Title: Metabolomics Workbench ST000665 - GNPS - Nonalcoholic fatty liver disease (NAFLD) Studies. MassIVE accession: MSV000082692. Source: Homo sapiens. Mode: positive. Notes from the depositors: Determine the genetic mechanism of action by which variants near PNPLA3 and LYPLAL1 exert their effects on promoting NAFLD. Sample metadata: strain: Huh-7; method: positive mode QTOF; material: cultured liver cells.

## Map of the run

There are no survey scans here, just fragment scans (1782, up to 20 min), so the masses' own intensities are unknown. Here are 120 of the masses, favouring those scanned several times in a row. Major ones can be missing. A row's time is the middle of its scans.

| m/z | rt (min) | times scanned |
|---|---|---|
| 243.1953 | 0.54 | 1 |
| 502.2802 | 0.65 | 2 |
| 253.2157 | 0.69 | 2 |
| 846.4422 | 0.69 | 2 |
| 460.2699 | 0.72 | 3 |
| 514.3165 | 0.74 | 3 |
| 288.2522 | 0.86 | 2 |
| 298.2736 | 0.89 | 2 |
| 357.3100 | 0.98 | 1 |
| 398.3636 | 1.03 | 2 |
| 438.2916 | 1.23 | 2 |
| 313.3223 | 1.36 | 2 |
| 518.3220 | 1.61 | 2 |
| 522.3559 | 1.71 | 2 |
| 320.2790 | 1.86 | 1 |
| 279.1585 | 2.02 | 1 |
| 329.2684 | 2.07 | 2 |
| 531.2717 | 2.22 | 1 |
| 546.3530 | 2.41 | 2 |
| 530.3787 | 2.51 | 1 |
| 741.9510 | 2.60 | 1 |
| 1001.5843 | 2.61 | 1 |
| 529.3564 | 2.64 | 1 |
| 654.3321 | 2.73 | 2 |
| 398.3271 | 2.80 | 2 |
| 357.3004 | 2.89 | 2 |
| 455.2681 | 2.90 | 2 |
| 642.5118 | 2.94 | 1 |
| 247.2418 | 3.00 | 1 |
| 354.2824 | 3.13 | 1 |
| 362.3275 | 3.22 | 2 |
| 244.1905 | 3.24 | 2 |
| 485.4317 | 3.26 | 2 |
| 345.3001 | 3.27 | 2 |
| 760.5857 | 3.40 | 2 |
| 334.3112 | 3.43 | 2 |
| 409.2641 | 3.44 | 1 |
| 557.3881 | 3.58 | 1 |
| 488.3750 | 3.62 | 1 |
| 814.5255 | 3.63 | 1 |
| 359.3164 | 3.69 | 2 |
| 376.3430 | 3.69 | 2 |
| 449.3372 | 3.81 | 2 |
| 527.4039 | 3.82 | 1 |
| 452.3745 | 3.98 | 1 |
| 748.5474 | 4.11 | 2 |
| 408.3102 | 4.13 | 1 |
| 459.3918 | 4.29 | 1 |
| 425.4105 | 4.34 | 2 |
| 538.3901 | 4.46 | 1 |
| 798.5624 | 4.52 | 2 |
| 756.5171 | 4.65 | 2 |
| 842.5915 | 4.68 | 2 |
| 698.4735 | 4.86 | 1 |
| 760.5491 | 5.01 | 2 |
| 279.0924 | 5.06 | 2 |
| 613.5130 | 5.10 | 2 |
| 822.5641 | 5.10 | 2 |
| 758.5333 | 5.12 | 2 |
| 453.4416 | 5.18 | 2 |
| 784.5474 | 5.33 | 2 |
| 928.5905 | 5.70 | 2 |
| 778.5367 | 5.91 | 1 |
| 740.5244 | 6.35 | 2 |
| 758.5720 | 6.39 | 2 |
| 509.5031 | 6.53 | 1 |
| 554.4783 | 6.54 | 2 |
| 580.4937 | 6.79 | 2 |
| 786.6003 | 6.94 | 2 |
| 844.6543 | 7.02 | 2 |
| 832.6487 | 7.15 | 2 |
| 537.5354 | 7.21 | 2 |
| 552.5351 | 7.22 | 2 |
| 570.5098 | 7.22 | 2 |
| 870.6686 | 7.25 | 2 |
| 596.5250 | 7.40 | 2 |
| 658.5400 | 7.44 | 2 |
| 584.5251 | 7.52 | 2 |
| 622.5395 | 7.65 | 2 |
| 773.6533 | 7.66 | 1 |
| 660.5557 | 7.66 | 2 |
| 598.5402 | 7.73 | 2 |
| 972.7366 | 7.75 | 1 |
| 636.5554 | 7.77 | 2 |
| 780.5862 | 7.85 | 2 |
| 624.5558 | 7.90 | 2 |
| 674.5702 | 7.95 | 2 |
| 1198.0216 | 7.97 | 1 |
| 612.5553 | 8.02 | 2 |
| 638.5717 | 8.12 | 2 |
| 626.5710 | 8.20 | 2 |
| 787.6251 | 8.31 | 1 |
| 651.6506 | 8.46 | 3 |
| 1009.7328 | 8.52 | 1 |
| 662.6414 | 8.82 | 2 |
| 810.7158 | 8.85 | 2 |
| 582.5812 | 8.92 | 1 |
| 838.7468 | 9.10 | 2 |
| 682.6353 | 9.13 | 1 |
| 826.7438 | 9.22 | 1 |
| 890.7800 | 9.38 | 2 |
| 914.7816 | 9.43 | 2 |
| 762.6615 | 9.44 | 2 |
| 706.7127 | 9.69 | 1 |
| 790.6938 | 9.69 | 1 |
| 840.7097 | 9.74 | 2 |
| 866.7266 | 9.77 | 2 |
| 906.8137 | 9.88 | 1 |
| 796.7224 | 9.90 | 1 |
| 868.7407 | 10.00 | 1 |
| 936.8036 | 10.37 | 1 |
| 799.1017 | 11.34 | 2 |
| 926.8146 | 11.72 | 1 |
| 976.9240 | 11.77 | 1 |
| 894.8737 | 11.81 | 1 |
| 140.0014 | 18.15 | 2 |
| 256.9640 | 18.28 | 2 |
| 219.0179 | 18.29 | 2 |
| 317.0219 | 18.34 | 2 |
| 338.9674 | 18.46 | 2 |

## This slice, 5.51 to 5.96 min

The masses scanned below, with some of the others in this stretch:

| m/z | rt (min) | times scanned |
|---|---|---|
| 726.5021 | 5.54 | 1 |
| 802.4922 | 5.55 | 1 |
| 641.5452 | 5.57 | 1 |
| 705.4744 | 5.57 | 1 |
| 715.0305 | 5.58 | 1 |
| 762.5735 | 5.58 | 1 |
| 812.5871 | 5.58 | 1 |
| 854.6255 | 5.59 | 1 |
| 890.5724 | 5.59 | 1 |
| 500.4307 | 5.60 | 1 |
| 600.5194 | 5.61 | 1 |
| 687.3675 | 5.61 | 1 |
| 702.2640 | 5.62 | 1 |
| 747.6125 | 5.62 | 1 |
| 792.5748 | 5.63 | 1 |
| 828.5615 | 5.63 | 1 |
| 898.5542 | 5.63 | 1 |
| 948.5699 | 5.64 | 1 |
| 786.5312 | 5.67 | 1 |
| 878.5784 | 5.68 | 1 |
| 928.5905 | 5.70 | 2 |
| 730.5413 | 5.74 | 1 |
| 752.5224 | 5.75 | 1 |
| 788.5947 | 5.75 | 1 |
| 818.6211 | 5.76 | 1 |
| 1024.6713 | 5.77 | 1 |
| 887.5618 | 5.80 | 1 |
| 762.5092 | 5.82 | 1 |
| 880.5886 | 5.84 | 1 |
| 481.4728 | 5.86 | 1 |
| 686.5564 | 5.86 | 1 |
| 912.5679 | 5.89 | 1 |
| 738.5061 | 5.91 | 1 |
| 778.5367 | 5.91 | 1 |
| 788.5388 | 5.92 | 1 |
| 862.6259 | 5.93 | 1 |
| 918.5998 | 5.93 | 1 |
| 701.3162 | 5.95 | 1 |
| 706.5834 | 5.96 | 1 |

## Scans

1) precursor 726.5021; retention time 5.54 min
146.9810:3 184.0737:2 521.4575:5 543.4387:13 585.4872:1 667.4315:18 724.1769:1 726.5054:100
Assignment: [M+Na]+ of PC 30:1, C38H74NO8P. Confidence 0.98.
Annotated peaks:
- 726.5054 = C38H74NNaO8P+ (precursor)
- 667.4315 = C35H65NaO8P+

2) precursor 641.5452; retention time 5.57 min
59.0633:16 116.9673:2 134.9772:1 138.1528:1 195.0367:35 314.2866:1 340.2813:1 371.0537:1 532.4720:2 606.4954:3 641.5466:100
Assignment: Composition C37H73N2O6+; not identified further. Another ion of the same compound would help confirm this.

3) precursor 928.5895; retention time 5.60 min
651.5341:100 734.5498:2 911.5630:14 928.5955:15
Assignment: A weak lead: PI 40:6, C49H83O13P, [M+NH4]+. Confidence 0.58.
Annotated peaks:
- 928.5955 = C49H87NO13P+ (precursor)
- 911.5630 = C49H84O13P+

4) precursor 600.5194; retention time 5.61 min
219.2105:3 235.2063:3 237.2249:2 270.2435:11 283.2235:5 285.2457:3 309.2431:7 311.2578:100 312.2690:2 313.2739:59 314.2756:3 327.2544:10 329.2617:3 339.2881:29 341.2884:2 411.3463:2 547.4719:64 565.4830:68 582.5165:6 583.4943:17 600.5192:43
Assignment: Best ion formula, uncertain: C35H70NO6+.
Annotated peaks:
- 600.5192 = C35H70NO6+ (precursor)
- 583.4943 = C35H67O6+
- 565.4830 = C35H65O5+
- 547.4719 = C35H63O4+
- 339.2881 = C21H39O3+
- 327.2544 = C19H35O4+
- 313.2739 = C19H37O3+
- 311.2578 = C19H35O3+
- 309.2431 = C19H33O3+
- 270.2435 = C16H32NO2+

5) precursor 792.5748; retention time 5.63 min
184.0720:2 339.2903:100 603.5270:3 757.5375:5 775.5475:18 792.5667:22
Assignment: C42H83NO10P+; most likely C42H79O10P as [M+NH4]+. No structure assigned. Confidence 0.97. Class: Glycerophospholipids.
Annotated peaks:
- 775.5475 = C42H80O10P+
- 757.5375 = C42H78O9P+
- 339.2903 = C21H39O3+

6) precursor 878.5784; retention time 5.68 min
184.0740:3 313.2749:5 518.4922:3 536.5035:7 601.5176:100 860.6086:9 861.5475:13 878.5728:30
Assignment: Fragments are those of a phosphatidylinositol. Mass fits PI 36:3, C45H81O13P, as [M+NH4]+.
Annotated peaks:
- 878.5728 = C45H85NO13P+ (precursor)
- 861.5475 = C45H82O13P+
- 601.5176 = C39H69O4+
- 536.5035 = C34H66NO3+
- 313.2749 = C19H37O3+

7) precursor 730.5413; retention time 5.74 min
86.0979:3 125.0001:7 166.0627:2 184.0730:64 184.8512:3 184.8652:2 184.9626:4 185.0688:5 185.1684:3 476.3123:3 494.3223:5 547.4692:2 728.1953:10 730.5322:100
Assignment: Level 3: PC 32:2 | C40H76NO8P | [M+H]+.
Annotated peaks:
- 730.5322 = C40H77NO8P+ (precursor)
- 494.3223 = C24H49NO7P+
- 476.3123 = C24H47NO6P+
- 184.0730 = C5H15NO4P+
- 125.0001 = C2H6O4P+

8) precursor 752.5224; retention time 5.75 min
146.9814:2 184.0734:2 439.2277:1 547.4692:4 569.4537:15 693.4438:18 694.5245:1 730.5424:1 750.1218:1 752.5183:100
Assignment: Comes out with scan 7, and together they fit one molecule, C40H76NO8P, as [M+H]+ there and [M+Na]+ here. The ion is then C40H76NNaO8P+.
Annotated peaks:
- 752.5183 = C40H76NNaO8P+ (precursor)
- 693.4438 = C37H67NaO8P+
- 146.9814 = C2H5NaO4P+

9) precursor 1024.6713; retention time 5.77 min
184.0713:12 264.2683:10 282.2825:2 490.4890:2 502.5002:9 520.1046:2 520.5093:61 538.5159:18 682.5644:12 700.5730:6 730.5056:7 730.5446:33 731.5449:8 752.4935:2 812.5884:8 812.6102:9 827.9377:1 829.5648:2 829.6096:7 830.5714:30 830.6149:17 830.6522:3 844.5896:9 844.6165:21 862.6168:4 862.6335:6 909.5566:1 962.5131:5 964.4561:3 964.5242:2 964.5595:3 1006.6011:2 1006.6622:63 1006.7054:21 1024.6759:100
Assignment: Composition C52H98NO18+; not identified further. This scan alone may not settle the call.

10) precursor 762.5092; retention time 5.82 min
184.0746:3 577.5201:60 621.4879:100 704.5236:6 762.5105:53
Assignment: Fragments are those of a phosphatidylethanolamine. Mass fits PE 38:7, C43H72NO8P, as [M+H]+.
Annotated peaks:
- 762.5105 = C43H73NO8P+ (precursor)
- 577.5201 = C37H69O4+

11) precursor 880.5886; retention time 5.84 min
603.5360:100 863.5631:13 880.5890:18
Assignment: [M+NH4]+ of PI 36:2, C45H83O13P (rule-based lipid annotation).
Annotated peaks:
- 880.5890 = C45H87NO13P+ (precursor)
- 863.5631 = C45H84O13P+
- 603.5360 = C39H71O4+

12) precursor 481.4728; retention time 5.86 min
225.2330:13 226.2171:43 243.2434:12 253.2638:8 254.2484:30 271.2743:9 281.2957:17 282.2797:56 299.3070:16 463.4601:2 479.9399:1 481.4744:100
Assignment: C30H61N2O2+; most likely C30H60N2O2 as [M+H]+. No structure assigned. Confidence 0.98.
Annotated peaks:
- 481.4744 = C30H61N2O2+ (precursor)
- 299.3070 = C18H39N2O+
- 282.2797 = C18H36NO+
- 281.2957 = C18H37N2+
- 271.2743 = C16H35N2O+
- 254.2484 = C16H32NO+
- 253.2638 = C16H33N2+
- 243.2434 = C14H31N2O+
- 226.2171 = C14H28NO+
- 225.2330 = C14H29N2+
Chance of each structure for C30H60N2O2 [M+H]+:
- CCCCCCCCCCCCCCCC(=O)NCCNC(=O)CCCCCCCCCCC (in silico) (0.20)
- N-[2-(tetradecanoylamino)ethyl]tetradecanamide, CCCCCCCCCCCCCC(=O)NCCNC(=O)CCCCCCCCCCCCC (0.09)
- something else (0.71)

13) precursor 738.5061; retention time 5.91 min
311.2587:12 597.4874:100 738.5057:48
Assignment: Composition C41H73NO8P+; not identified further.

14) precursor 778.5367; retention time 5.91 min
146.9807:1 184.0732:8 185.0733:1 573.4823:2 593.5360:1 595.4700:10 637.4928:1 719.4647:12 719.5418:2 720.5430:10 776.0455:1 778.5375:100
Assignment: Probably PC 36:6, C44H76NO8P, as [M+H]+. Confidence 0.75.
Annotated peaks:
- 778.5375 = C44H77NO8P+ (precursor)
- 719.5418 = C43H76O6P+
- 719.4647 = C41H68O8P+
- 184.0732 = C5H15NO4P+

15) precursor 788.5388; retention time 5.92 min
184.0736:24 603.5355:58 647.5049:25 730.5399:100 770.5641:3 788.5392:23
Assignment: C42H79NO10P+; most likely C42H78NO10P as [M+H]+. No structure assigned. Confidence 0.96. Class: Glycerophospholipids.
Annotated peaks:
- 788.5392 = C42H79NO10P+ (precursor)
- 730.5399 = C40H77NO8P+
- 647.5049 = C36H72O7P+
- 603.5355 = C39H71O4+
- 184.0736 = C5H15NO4P+

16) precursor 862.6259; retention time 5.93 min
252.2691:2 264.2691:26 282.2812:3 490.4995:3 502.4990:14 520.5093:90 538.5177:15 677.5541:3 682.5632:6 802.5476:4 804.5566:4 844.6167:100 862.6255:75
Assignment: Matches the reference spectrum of Hex2Cer 18:1;O2/16:0: C46H87NO13, ion [M+H]+. Class: dihexosylceramide.
Annotated peaks:
- 862.6255 = C46H88NO13+ (precursor)
- 844.6167 = C46H86NO12+
- 682.5632 = C40H76NO7+
- 538.5177 = C34H68NO3+
- 520.5093 = C34H66NO2+
- 502.4990 = C34H64NO+
- 490.4995 = C33H64NO+
- 282.2812 = C18H36NO+
- 264.2691 = C18H34N+
- 252.2691 = C17H34N+

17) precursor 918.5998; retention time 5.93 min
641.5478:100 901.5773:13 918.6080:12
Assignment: A weak lead: PI 39:4, C48H85O13P, [M+NH4]+. Confidence 0.68.
Annotated peaks:
- 918.6080 = C48H89NO13P+ (precursor)
- 901.5773 = C48H86O13P+

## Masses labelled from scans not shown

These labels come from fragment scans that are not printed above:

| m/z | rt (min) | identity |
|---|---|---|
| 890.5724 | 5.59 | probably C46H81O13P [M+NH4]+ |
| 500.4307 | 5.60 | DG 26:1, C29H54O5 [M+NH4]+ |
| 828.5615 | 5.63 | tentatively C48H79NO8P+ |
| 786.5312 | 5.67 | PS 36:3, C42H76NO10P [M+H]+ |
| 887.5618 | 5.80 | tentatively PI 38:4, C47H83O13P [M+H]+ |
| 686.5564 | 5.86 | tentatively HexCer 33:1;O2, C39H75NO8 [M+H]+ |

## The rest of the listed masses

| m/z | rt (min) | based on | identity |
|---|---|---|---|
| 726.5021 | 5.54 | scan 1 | PC 30:1, C38H74NO8P [M+Na]+ |
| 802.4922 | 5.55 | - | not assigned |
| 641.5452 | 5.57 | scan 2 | probably C37H73N2O6+ |
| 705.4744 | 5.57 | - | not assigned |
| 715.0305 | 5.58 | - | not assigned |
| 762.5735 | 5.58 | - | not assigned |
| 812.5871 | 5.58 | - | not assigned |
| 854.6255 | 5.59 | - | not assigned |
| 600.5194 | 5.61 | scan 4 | tentatively C35H70NO6+ |
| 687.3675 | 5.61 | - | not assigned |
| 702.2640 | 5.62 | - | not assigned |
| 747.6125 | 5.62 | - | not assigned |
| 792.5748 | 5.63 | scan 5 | probably C42H79O10P [M+NH4]+ |
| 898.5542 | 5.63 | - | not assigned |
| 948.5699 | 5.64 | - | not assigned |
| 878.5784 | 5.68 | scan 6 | PI 36:3, C45H81O13P [M+NH4]+ |
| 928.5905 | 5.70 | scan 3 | tentatively PI 40:6, C49H83O13P [M+NH4]+ |
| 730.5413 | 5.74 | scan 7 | PC 32:2, C40H76NO8P [M+H]+ |
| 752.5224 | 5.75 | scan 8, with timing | probably [M+Na]+ of the molecule that gives 730.5413 (PC 32:2) |
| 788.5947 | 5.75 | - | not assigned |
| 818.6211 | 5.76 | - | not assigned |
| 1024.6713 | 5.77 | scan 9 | probably C52H98NO18+ |
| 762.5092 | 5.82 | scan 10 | PE 38:7, C43H72NO8P [M+H]+ |
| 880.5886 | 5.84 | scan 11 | PI 36:2, C45H83O13P [M+NH4]+ |
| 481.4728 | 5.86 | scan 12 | probably C30H60N2O2 [M+H]+ |
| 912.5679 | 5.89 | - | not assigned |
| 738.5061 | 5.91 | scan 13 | probably C41H73NO8P+ |
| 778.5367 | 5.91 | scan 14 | likely PC 36:6, C44H76NO8P [M+H]+ |
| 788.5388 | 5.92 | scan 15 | probably C42H78NO10P [M+H]+ |
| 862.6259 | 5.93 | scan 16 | putatively Hex2Cer 18:1;O2/16:0, C46H87NO13 [M+H]+ |
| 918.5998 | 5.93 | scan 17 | tentatively PI 39:4, C48H85O13P [M+NH4]+ |
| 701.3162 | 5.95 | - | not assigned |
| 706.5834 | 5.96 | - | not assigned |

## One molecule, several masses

- At 5.74 min, 2 masses probably come from one molecule, PC 32:2 (C40H76NO8P): 730.5413 [M+H]+ and 752.5224 [M+Na]+.